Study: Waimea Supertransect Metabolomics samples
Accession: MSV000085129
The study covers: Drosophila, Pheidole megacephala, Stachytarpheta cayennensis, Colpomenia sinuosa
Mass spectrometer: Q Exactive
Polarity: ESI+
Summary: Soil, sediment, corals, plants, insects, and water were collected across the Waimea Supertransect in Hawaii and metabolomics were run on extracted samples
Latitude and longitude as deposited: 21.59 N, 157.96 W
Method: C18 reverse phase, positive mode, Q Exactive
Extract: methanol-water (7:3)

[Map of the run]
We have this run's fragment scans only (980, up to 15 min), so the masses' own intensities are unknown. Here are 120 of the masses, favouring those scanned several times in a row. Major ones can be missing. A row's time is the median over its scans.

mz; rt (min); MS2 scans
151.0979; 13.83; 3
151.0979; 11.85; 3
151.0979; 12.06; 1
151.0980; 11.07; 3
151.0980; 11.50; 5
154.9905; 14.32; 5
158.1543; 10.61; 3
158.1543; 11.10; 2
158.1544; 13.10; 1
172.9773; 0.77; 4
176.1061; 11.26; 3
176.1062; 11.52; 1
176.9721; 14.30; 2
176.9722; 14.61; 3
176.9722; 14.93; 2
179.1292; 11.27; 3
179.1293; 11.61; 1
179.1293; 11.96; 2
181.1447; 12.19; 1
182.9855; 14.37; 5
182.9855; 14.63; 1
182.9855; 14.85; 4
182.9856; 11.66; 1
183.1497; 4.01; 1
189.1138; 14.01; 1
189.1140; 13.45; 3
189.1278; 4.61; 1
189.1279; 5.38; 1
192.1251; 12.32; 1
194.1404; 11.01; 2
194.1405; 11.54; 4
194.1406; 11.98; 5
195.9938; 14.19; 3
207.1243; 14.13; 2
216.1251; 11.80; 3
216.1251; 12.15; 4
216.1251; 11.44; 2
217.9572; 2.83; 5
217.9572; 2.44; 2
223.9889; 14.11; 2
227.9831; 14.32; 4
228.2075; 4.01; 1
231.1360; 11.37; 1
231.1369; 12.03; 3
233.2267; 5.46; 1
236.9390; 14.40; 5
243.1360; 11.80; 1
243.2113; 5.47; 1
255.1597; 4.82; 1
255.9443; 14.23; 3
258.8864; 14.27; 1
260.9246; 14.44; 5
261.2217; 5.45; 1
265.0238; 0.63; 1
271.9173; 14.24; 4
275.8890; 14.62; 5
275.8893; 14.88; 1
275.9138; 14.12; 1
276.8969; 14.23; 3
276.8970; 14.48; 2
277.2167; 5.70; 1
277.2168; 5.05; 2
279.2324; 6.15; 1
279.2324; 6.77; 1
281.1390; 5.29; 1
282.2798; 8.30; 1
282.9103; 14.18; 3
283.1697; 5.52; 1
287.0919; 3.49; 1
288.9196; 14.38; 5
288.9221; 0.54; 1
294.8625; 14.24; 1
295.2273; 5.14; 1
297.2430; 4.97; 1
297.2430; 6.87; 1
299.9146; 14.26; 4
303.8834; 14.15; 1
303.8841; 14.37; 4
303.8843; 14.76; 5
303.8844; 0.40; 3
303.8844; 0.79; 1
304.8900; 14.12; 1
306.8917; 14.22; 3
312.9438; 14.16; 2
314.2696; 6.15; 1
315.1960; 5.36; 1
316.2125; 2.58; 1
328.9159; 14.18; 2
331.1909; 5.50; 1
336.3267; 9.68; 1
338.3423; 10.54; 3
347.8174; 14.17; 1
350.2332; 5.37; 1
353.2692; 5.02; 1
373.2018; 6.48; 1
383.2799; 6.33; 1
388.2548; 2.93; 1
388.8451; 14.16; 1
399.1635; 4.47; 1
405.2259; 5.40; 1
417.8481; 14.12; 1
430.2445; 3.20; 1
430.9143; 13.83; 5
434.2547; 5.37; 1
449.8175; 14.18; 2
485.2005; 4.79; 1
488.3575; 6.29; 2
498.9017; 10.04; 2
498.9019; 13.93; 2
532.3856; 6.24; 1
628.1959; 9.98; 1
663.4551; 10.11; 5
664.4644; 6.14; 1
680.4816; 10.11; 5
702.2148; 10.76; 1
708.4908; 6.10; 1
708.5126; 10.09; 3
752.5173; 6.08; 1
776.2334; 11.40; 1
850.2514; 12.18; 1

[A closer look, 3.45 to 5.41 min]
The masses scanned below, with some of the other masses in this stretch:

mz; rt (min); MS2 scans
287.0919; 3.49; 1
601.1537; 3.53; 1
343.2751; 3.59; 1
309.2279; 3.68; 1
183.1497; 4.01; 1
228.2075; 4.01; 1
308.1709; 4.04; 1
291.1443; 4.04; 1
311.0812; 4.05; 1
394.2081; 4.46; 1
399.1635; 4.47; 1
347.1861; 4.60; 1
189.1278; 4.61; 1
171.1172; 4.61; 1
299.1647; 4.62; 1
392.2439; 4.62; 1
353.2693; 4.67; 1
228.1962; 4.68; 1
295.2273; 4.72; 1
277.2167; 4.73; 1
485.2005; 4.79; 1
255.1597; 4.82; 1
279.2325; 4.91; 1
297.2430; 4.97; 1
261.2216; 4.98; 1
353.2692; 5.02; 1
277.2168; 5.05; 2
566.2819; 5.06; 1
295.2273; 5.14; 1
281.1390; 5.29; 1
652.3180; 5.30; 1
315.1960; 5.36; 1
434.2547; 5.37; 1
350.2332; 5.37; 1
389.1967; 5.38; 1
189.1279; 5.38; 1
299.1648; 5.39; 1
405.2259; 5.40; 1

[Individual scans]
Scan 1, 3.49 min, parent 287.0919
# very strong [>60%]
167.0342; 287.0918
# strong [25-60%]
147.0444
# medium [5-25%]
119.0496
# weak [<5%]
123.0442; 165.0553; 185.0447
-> [M+H]+ of C16H14O5, probably Sakuranetin, COc1cc(O)c2c(c1)OC(c1ccc(O)cc1)CC2=O. Estimated probability 0.74. Class: Flavonoids.
Peak formulas, by exact mass: 119.0496 C8H7O+; 147.0444 C9H7O2+; 167.0342 C8H7O4+; 185.0447 C8H9O5+; 287.0918 C16H15O5+ (precursor)
Candidates for C16H14O5 [M+H]+, with the chance of each: Sakuranetin, COc1cc(O)c2c(c1)OC(c1ccc(O)cc1)CC2=O, p=0.74; other, p=0.26

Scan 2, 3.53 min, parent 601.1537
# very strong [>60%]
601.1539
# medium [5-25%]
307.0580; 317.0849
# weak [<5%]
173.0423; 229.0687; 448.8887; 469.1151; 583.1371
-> Ion C27H30NaO14+, likely [M+Na]+ of C27H30O14; structure open. Estimated probability 0.87.
Peak formulas, by exact mass: 229.0687 C8H14NaO6+; 317.0849 C11H18NaO9+; 601.1539 C27H30NaO14+ (precursor)
Candidates for C27H30O14 [M+Na]+, with the chance of each: COc1ccc(-c2coc3cc(OC4OC(COC5OCC(O)C(O)C5O)C(O)C(O)C4O)cc(O)c3c2=O)cc1, p=0.16; Yuankanin, COc1cc(OC2OC(COC3OCC(O)C(O)C3O)C(O)C(O)C2O)c2c(=O)cc(-c3ccc(O)cc3)oc2c1, p=0.15; COc1ccc(-c2cc(=O)c3c(OC4OC(COC5OCC(O)C(O)C5O)C(O)C(O)C4O)cc(O)cc3o2)cc1, p=0.06; COc1ccc2c(c1)C(=O)c1cc(OC3OC(COC4OCC(O)C(O)C4O)C(O)C(O)C3O)c(C)c(O)c1C2=O, p=0.06; COc1ccc(-c2coc3cc(OC4OC(COC5OCC(O)C(O)C5O)C(O)C(O)C4O)ccc3c2=O)cc1O, p=0.05; other, p=0.52

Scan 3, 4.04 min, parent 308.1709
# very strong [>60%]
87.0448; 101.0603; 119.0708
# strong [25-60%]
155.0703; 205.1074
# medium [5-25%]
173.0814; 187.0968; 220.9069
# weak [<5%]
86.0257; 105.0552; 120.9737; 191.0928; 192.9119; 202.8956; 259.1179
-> Tentatively COC(=O)CC(C)OC(=O)CC(C)OC(=O)CC(C)O (C13H22O7, [M+NH4]+). Estimated probability 0.51. Class: Carboxylic acids and derivatives.
Peak formulas, by exact mass: 87.0448 C4H7O2+; 101.0603 C5H9O2+; 105.0552 C4H9O3+; 119.0708 C5H11O3+; 155.0703 C8H11O3+; 173.0814 C8H13O4+; 187.0968 C9H15O4+; 205.1074 C9H17O5+; 259.1179 C12H19O6+
Candidates for C13H22O7 [M+NH4]+, with the chance of each: COC(=O)CC(C)OC(=O)CC(C)OC(=O)CC(C)O, p=0.51; other, p=0.49

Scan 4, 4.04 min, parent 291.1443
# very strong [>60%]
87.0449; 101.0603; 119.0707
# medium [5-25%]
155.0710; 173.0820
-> Appears at about the same time as scan 3, and together they fit one molecule, C13H22O7, as [M+NH4]+ there and [M+H]+ here. So this ion is probably C13H23O7+.
Peak formulas, by exact mass: 87.0449 C4H7O2+; 101.0603 C5H9O2+; 119.0707 C5H11O3+; 155.0710 C8H11O3+; 173.0820 C8H13O4+
Candidates for C13H22O7 [M+H]+, with the chance of each: COC(=O)CC(C)OC(=O)CC(C)OC(=O)CC(C)O, p=0.34; other, p=0.66

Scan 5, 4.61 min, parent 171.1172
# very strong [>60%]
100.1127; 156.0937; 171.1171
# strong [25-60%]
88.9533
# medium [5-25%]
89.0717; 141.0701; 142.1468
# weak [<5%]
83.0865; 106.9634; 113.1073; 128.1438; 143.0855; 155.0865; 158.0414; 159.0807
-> Composition C13H15+; not identified further.

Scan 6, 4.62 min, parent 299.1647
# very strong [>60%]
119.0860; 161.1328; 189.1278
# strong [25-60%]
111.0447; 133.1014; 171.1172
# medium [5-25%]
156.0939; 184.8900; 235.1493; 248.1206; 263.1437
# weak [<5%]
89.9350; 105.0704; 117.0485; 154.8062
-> Composition C19H23O3+; not identified further. Estimated probability 0.99.
Peak formulas, by exact mass: 111.0447 C6H7O2+; 119.0860 C9H11+; 133.1014 C10H13+; 156.0939 C12H12+•; 161.1328 C12H17+; 171.1172 C13H15+; 189.1278 C13H17O+; 235.1493 C18H19+ (CH2O2 + H2O lost); 263.1437 C19H19O+ (2 H2O lost)

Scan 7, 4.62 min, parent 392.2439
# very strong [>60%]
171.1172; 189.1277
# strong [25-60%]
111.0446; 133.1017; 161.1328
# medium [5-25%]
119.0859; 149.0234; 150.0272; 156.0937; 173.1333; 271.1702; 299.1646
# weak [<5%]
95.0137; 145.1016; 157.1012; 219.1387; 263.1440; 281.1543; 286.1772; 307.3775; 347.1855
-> Ion C22H34NO5+, likely [M+NH4]+ of C22H30O5; structure open. Estimated probability 0.78.
Peak formulas, by exact mass: 111.0446 C6H7O2+; 119.0859 C9H11+; 133.1017 C10H13+; 149.0234 C8H5O3+; 161.1328 C12H17+; 171.1172 C13H15+; 173.1333 C13H17+; 189.1277 C13H17O+; 271.1702 C18H23O2+; 299.1646 C19H23O3+

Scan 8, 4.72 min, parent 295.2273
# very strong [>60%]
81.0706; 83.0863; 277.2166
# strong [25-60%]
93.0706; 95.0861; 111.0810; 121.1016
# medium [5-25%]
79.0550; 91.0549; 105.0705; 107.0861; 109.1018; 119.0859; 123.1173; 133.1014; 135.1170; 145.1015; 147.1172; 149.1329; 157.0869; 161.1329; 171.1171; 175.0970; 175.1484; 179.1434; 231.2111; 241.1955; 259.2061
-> Composition C18H31O3+; not identified further. Estimated probability 1.00.
Peak formulas, by exact mass: 79.0550 C6H7+; 81.0706 C6H9+; 83.0863 C6H11+; 91.0549 C7H7+; 93.0706 C7H9+; 95.0861 C7H11+; 105.0705 C8H9+; 107.0861 C8H11+; 109.1018 C8H13+; 111.0810 C7H11O+; 119.0859 C9H11+; 121.1016 C9H13+; 123.1173 C9H15+; 133.1014 C10H13+; 135.1170 C10H15+; 145.1015 C11H13+; 147.1172 C11H15+; 149.1329 C11H17+; 157.0869 C8H13O3+; 161.1329 C12H17+; 175.1484 C13H19+; 179.1434 C12H19O+; 231.2111 C17H27+ (CH2O2 + H2O lost); 241.1955 C18H25+ (3 H2O lost); 259.2061 C18H27O+ (2 H2O lost); 277.2166 C18H29O2+ (H2O lost)

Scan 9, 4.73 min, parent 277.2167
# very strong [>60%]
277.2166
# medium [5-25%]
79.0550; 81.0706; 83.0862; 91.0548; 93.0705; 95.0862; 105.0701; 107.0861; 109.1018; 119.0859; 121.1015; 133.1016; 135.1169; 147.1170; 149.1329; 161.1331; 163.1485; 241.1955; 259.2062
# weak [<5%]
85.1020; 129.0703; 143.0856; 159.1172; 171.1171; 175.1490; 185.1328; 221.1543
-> Composition C18H29O2+; not identified further. Estimated probability 1.00.
Peak formulas, by exact mass: 79.0550 C6H7+; 81.0706 C6H9+; 83.0862 C6H11+; 85.1020 C6H13+; 91.0548 C7H7+; 93.0705 C7H9+; 95.0862 C7H11+; 105.0701 C8H9+; 107.0861 C8H11+; 109.1018 C8H13+; 119.0859 C9H11+; 121.1015 C9H13+; 129.0703 C10H9+; 133.1016 C10H13+; 135.1169 C10H15+; 143.0856 C11H11+; 147.1170 C11H15+; 149.1329 C11H17+; 159.1172 C12H15+; 161.1331 C12H17+; 163.1485 C12H19+; 175.1490 C13H19+; 221.1543 C14H21O2+ (C4H8 lost); 241.1955 C18H25+ (2 H2O lost); 259.2062 C18H27O+ (H2O lost); 277.2166 C18H29O2+ (precursor)

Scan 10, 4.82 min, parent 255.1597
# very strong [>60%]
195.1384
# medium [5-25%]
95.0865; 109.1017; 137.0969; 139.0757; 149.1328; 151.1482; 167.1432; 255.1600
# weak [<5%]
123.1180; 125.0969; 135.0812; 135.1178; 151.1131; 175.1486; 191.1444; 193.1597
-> Ion C14H23O4+, likely [M+H]+ of C14H22O4; structure open. Estimated probability 0.91.
Peak formulas, by exact mass: 95.0865 C7H11+; 109.1017 C8H13+; 137.0969 C9H13O+; 139.0757 C8H11O2+; 149.1328 C11H17+; 151.1482 C11H19+; 167.1432 C11H19O+ (C3H4O3 lost); 195.1384 C12H19O2+ (C2H4O2 lost); 255.1600 C14H23O4+ (precursor)

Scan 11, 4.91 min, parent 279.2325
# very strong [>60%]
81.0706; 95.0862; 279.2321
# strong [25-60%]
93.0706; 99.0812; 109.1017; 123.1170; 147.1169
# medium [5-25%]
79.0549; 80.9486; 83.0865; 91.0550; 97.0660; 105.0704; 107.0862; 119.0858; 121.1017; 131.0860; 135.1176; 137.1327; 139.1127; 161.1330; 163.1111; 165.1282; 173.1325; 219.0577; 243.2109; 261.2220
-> Composition C18H31O2+; not identified further. Estimated probability 1.00.
Peak formulas, by exact mass: 79.0549 C6H7+; 81.0706 C6H9+; 83.0865 C6H11+; 91.0550 C7H7+; 93.0706 C7H9+; 95.0862 C7H11+; 97.0660 C6H9O+; 99.0812 C6H11O+; 105.0704 C8H9+; 107.0862 C8H11+; 109.1017 C8H13+; 119.0858 C9H11+; 121.1017 C9H13+; 123.1170 C9H15+; 131.0860 C10H11+; 135.1176 C10H15+; 137.1327 C10H17+; 139.1127 C9H15O+; 147.1169 C11H15+; 161.1330 C12H17+; 165.1282 C11H17O+; 243.2109 C18H27+ (2 H2O lost); 261.2220 C18H29O+ (H2O lost); 279.2321 C18H31O2+ (precursor)

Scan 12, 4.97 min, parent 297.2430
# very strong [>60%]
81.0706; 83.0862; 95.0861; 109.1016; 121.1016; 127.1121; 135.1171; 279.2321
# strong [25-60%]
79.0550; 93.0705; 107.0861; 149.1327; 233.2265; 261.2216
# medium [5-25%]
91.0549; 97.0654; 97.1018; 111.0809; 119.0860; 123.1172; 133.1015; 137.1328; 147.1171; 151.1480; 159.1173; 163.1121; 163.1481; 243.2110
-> Composition C18H33O3+; not identified further. Estimated probability 1.00.
Peak formulas, by exact mass: 79.0550 C6H7+; 81.0706 C6H9+; 83.0862 C6H11+; 91.0549 C7H7+; 93.0705 C7H9+; 95.0861 C7H11+; 97.0654 C6H9O+; 97.1018 C7H13+; 107.0861 C8H11+; 109.1016 C8H13+; 111.0809 C7H11O+; 119.0860 C9H11+; 121.1016 C9H13+; 123.1172 C9H15+; 127.1121 C8H15O+; 133.1015 C10H13+; 135.1171 C10H15+; 137.1328 C10H17+; 147.1171 C11H15+; 149.1327 C11H17+; 151.1480 C11H19+; 159.1173 C12H15+; 163.1121 C11H15O+; 163.1481 C12H19+; 233.2265 C17H29+ (CH2O2 + H2O lost); 243.2110 C18H27+ (3 H2O lost); 261.2216 C18H29O+ (2 H2O lost); 279.2321 C18H31O2+ (H2O lost)

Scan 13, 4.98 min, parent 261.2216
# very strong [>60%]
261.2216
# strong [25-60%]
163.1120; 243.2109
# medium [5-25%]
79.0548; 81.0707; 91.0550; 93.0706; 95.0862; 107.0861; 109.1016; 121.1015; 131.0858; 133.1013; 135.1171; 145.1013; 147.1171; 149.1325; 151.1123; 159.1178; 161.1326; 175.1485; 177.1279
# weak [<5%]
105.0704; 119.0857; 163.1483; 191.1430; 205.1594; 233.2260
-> Composition C18H29O+; not identified further. Estimated probability 1.00.
Peak formulas, by exact mass: 79.0548 C6H7+; 81.0707 C6H9+; 91.0550 C7H7+; 93.0706 C7H9+; 95.0862 C7H11+; 105.0704 C8H9+; 107.0861 C8H11+; 109.1016 C8H13+; 119.0857 C9H11+; 121.1015 C9H13+; 131.0858 C10H11+; 133.1013 C10H13+; 135.1171 C10H15+; 145.1013 C11H13+; 147.1171 C11H15+; 149.1325 C11H17+; 151.1123 C10H15O+; 159.1178 C12H15+; 161.1326 C12H17+; 163.1120 C11H15O+ (C7H14 lost); 163.1483 C12H19+ (C6H10O lost); 175.1485 C13H19+ (C5H10O lost); 177.1279 C12H17O+ (C6H12 lost); 191.1430 C13H19O+ (C5H10 lost); 205.1594 C14H21O+ (C4H8 lost); 243.2109 C18H27+ (H2O lost); 261.2216 C18H29O+ (precursor)

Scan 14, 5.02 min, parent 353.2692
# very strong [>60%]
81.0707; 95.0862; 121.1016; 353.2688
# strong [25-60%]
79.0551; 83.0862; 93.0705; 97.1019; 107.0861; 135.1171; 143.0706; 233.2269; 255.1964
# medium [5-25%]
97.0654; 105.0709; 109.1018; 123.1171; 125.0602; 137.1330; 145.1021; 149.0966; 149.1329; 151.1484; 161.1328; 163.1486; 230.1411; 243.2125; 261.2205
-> Composition C21H37O4+; not identified further. Estimated probability 0.99.
Peak formulas, by exact mass: 79.0551 C6H7+; 81.0707 C6H9+; 83.0862 C6H11+; 93.0705 C7H9+; 95.0862 C7H11+; 97.0654 C6H9O+; 97.1019 C7H13+; 105.0709 C8H9+; 107.0861 C8H11+; 109.1018 C8H13+; 121.1016 C9H13+; 123.1171 C9H15+; 125.0602 C7H9O2+; 135.1171 C10H15+; 137.1330 C10H17+; 143.0706 C7H11O3+; 145.1021 C11H13+; 149.0966 C10H13O+; 149.1329 C11H17+; 151.1484 C11H19+; 161.1328 C12H17+; 163.1486 C12H19+; 233.2269 C17H29+; 243.2125 C18H27+; 255.1964 C15H27O3+ (C6H10O lost); 353.2688 C21H37O4+ (precursor)

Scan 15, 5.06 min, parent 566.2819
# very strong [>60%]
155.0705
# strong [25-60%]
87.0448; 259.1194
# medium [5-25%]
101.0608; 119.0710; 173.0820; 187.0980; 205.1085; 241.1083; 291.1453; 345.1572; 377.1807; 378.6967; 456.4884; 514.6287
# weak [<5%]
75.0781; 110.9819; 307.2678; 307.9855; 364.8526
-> Ion C25H44NO13+, likely [M+NH4]+ of C25H40O13; structure open. Estimated probability 0.98. Class: Carboxylic acids and derivatives.
Peak formulas, by exact mass: 87.0448 C4H7O2+; 101.0608 C5H9O2+; 119.0710 C5H11O3+; 155.0705 C8H11O3+; 173.0820 C8H13O4+; 187.0980 C9H15O4+; 205.1085 C9H17O5+; 241.1083 C12H17O5+; 259.1194 C12H19O6+; 291.1453 C13H23O7+
Candidates for C25H40O13 [M+NH4]+, with the chance of each: COC(=O)CC(C)OC(=O)CC(C)OC(=O)CC(C)OC(=O)CC(C)OC(=O)CC(C)OC(=O)CC(C)O (in silico), p=0.16; other, p=0.84

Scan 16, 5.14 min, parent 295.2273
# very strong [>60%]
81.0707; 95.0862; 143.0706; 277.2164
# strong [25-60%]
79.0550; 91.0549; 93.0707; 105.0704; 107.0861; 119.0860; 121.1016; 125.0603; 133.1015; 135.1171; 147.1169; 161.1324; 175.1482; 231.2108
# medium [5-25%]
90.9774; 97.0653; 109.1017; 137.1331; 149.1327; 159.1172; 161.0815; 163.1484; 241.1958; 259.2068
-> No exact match. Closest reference: FA 18:2 ([M+H-H2O]+ 263.2369), shifted by +31.9898 (+O2). That gives C18H31O3+. The formula is firmer than the structure.
Peak formulas, by exact mass: 79.0550 C6H7+; 81.0707 C6H9+; 91.0549 C7H7+; 93.0707 C7H9+; 95.0862 C7H11+; 97.0653 C6H9O+; 105.0704 C8H9+; 107.0861 C8H11+; 109.1017 C8H13+; 119.0860 C9H11+; 121.1016 C9H13+; 125.0603 C7H9O2+; 133.1015 C10H13+; 135.1171 C10H15+; 137.1331 C10H17+; 143.0706 C7H11O3+; 147.1169 C11H15+; 149.1327 C11H17+; 161.1324 C12H17+; 163.1484 C12H19+; 175.1482 C13H19+; 277.2164 C18H29O2+ (H2O lost)

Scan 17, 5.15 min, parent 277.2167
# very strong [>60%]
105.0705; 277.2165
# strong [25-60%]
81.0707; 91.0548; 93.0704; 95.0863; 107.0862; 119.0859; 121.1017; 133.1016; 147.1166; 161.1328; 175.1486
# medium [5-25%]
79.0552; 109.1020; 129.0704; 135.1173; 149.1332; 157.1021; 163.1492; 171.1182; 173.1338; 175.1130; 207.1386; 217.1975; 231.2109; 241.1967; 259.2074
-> Composition C18H29O2+; not identified further. Estimated probability 1.00.
Peak formulas, by exact mass: 79.0552 C6H7+; 81.0707 C6H9+; 91.0548 C7H7+; 93.0704 C7H9+; 95.0863 C7H11+; 105.0705 C8H9+; 107.0862 C8H11+; 109.1020 C8H13+; 119.0859 C9H11+; 121.1017 C9H13+; 129.0704 C10H9+; 133.1016 C10H13+; 135.1173 C10H15+; 147.1166 C11H15+; 149.1332 C11H17+; 161.1328 C12H17+; 163.1492 C12H19+; 173.1338 C13H17+; 175.1130 C12H15O+; 175.1486 C13H19+; 207.1386 C13H19O2+ (C5H10 lost); 231.2109 C17H27+ (CH2O2 lost); 241.1967 C18H25+ (2 H2O lost); 259.2074 C18H27O+ (H2O lost); 277.2165 C18H29O2+ (precursor)

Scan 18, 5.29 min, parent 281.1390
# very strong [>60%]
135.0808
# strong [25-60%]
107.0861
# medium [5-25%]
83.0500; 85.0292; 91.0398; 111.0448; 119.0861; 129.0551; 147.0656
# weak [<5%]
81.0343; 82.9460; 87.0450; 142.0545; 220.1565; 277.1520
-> Composition C15H21O5+; not identified further. Estimated probability 0.99.
Peak formulas, by exact mass: 83.0500 C5H7O+; 85.0292 C4H5O2+; 91.0398 C3H7O3+; 107.0861 C8H11+; 111.0448 C6H7O2+; 119.0861 C9H11+; 129.0551 C6H9O3+; 135.0808 C9H11O+; 147.0656 C6H11O4+
Candidates for C15H22O6 [M+H-H2O]+, with the chance of each: Cc1ccc(C2OC(CO)C(O)C(C(O)CO)O2)cc1C, p=0.09; Cc1ccc(C2OCC(O)C(C(O)C(O)CO)O2)c(C)c1, p=0.05; other, p=0.86

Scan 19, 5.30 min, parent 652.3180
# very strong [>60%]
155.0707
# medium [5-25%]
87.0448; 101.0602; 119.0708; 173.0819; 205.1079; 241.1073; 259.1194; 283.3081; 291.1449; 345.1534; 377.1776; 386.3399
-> Ion C29H50NO15+, likely [M+NH4]+ of C29H46O15; structure open. Estimated probability 0.93. Class: Carboxylic acids and derivatives.
Peak formulas, by exact mass: 87.0448 C4H7O2+; 101.0602 C5H9O2+; 119.0708 C5H11O3+; 155.0707 C8H11O3+; 173.0819 C8H13O4+; 205.1079 C9H17O5+; 241.1073 C12H17O5+; 259.1194 C12H19O6+; 291.1449 C13H23O7+
Candidates for C29H46O15 [M+NH4]+, with the chance of each: COC(=O)CC(C)OC(=O)CC(C)OC(=O)CC(C)OC(=O)CC(C)OC(=O)CC(C)OC(=O)CC(C)OC(=O)CC(C)O (in silico), p=0.15; other, p=0.85

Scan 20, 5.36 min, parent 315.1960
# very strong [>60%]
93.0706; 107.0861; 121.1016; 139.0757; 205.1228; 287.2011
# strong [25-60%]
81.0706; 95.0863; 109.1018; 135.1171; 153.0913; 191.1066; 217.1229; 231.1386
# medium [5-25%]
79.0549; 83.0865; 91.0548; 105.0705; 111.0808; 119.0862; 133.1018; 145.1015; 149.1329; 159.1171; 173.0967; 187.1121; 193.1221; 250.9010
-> Composition C20H27O3+; not identified further. Estimated probability 1.00.
Peak formulas, by exact mass: 79.0549 C6H7+; 81.0706 C6H9+; 83.0865 C6H11+; 91.0548 C7H7+; 93.0706 C7H9+; 95.0863 C7H11+; 105.0705 C8H9+; 107.0861 C8H11+; 109.1018 C8H13+; 111.0808 C7H11O+; 119.0862 C9H11+; 121.1016 C9H13+; 133.1018 C10H13+; 135.1171 C10H15+; 139.0757 C8H11O2+; 145.1015 C11H13+; 149.1329 C11H17+; 153.0913 C9H13O2+; 159.1171 C12H15+; 173.0967 C12H13O+; 187.1121 C13H15O+; 191.1066 C12H15O2+; 193.1221 C12H17O2+; 205.1228 C13H17O2+; 217.1229 C14H17O2+ (C6H10O lost); 231.1386 C15H19O2+ (C5H8O lost); 287.2011 C19H27O2+ (CO lost)

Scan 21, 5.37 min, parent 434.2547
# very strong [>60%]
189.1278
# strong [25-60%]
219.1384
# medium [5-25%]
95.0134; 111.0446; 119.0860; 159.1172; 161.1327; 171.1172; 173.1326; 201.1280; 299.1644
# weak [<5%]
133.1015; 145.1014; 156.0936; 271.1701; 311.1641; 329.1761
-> Best ion formula, uncertain: C24H36NO6+. Estimated probability 0.88.
Peak formulas, by exact mass: 95.0134 C5H3O2+; 111.0446 C6H7O2+; 119.0860 C9H11+; 133.1015 C10H13+; 159.1172 C12H15+; 161.1327 C12H17+; 171.1172 C13H15+; 173.1326 C13H17+; 189.1278 C13H17O+; 201.1280 C14H17O+; 219.1384 C14H19O2+; 299.1644 C19H23O3+

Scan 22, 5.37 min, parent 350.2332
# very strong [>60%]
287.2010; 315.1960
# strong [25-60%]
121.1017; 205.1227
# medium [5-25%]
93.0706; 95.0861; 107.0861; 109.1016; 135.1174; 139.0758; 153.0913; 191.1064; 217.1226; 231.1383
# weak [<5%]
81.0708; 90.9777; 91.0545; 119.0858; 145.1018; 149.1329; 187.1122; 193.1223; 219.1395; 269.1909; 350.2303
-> Composition C20H32NO4+; not identified further. Estimated probability 1.00. Class: Prenol lipids.
Peak formulas, by exact mass: 93.0706 C7H9+; 95.0861 C7H11+; 107.0861 C8H11+; 109.1016 C8H13+; 121.1017 C9H13+; 135.1174 C10H15+; 139.0758 C8H11O2+; 153.0913 C9H13O2+; 205.1227 C13H17O2+; 217.1226 C14H17O2+; 231.1383 C15H19O2+; 287.2010 C19H27O2+ (CH5NO2 lost); 315.1960 C20H27O3+ (H2O + NH3 lost); 350.2303 C20H32NO4+ (precursor)

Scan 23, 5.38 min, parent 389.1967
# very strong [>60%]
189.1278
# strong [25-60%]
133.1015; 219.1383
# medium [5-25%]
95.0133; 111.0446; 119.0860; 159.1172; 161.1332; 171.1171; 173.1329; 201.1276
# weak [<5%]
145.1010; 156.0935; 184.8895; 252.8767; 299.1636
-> Ion C22H29O6+, likely [M+H]+ of C22H28O6; structure open. Estimated probability 0.82.
Peak formulas, by exact mass: 95.0133 C5H3O2+; 111.0446 C6H7O2+; 119.0860 C9H11+; 133.1015 C10H13+; 159.1172 C12H15+; 161.1332 C12H17+; 171.1171 C13H15+; 173.1329 C13H17+; 189.1278 C13H17O+; 201.1276 C14H17O+; 219.1383 C14H19O2+

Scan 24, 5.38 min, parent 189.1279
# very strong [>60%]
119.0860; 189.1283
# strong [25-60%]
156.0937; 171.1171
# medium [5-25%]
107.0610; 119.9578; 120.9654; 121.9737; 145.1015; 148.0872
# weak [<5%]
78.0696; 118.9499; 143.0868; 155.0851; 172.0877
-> Ion C13H17O+, likely [M+H]+ of C13H16O; structure open. Estimated probability 0.93.
Peak formulas, by exact mass: 119.0860 C9H11+ (C4H6O lost); 145.1015 C11H13+ (C2H4O lost); 156.0937 C12H12+•; 171.1171 C13H15+ (H2O lost); 189.1283 C13H17O+ (precursor)

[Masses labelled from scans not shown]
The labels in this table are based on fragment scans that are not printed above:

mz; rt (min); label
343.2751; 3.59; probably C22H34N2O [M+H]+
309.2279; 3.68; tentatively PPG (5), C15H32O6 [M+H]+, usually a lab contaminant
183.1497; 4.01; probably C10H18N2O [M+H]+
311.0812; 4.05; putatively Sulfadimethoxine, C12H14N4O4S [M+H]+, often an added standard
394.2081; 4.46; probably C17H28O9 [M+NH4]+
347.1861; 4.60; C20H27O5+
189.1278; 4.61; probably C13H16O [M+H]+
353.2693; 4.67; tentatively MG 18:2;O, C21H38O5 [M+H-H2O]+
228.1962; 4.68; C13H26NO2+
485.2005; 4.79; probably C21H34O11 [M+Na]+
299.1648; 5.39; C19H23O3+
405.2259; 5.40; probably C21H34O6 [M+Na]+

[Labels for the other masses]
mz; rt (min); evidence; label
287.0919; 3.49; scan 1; likely Sakuranetin, C16H14O5 [M+H]+
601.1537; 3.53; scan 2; probably C27H30O14 [M+Na]+
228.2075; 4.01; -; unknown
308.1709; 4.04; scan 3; tentatively COC(=O)CC(C)OC(=O)CC(C)OC(=O)CC(C)O, C13H22O7 [M+NH4]+
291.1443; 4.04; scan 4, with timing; probably [M+H]+ of the molecule that gives 308.1709 (tentatively COC(=O)CC(C)OC(=O)CC(C)OC(=O)CC(C)O)
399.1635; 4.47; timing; probably [M+Na]+ of the molecule that gives 394.2081 (C17H28O9)
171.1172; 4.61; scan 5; probably C13H15+
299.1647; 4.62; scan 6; C19H23O3+
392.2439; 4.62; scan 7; probably C22H30O5 [M+NH4]+
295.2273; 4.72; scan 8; C18H31O3+
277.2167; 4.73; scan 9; C18H29O2+
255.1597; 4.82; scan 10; probably C14H22O4 [M+H]+
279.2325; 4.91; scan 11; C18H31O2+
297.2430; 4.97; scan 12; C18H33O3+
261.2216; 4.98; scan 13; C18H29O+
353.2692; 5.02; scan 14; C21H37O4+
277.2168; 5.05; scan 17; C18H29O2+
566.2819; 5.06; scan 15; probably C25H40O13 [M+NH4]+
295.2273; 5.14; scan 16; C18H31O3+
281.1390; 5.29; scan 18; C15H21O5+
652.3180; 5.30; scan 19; probably C29H46O15 [M+NH4]+
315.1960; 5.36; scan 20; C20H27O3+
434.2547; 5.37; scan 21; tentatively C24H36NO6+
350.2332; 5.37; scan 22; C20H32NO4+
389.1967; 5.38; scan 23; probably C22H28O6 [M+H]+
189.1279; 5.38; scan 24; probably C13H16O [M+H]+

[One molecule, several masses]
- At 4.04 min, 2 masses probably come from one molecule, tentatively COC(=O)CC(C)OC(=O)CC(C)OC(=O)CC(C)O (C13H22O7): 308.1709 [M+NH4]+ and 291.1443 [M+H]+.
- At 4.46 min, 2 masses probably come from one molecule, C17H28O9: 394.2081 [M+NH4]+ and 399.1635 [M+Na]+.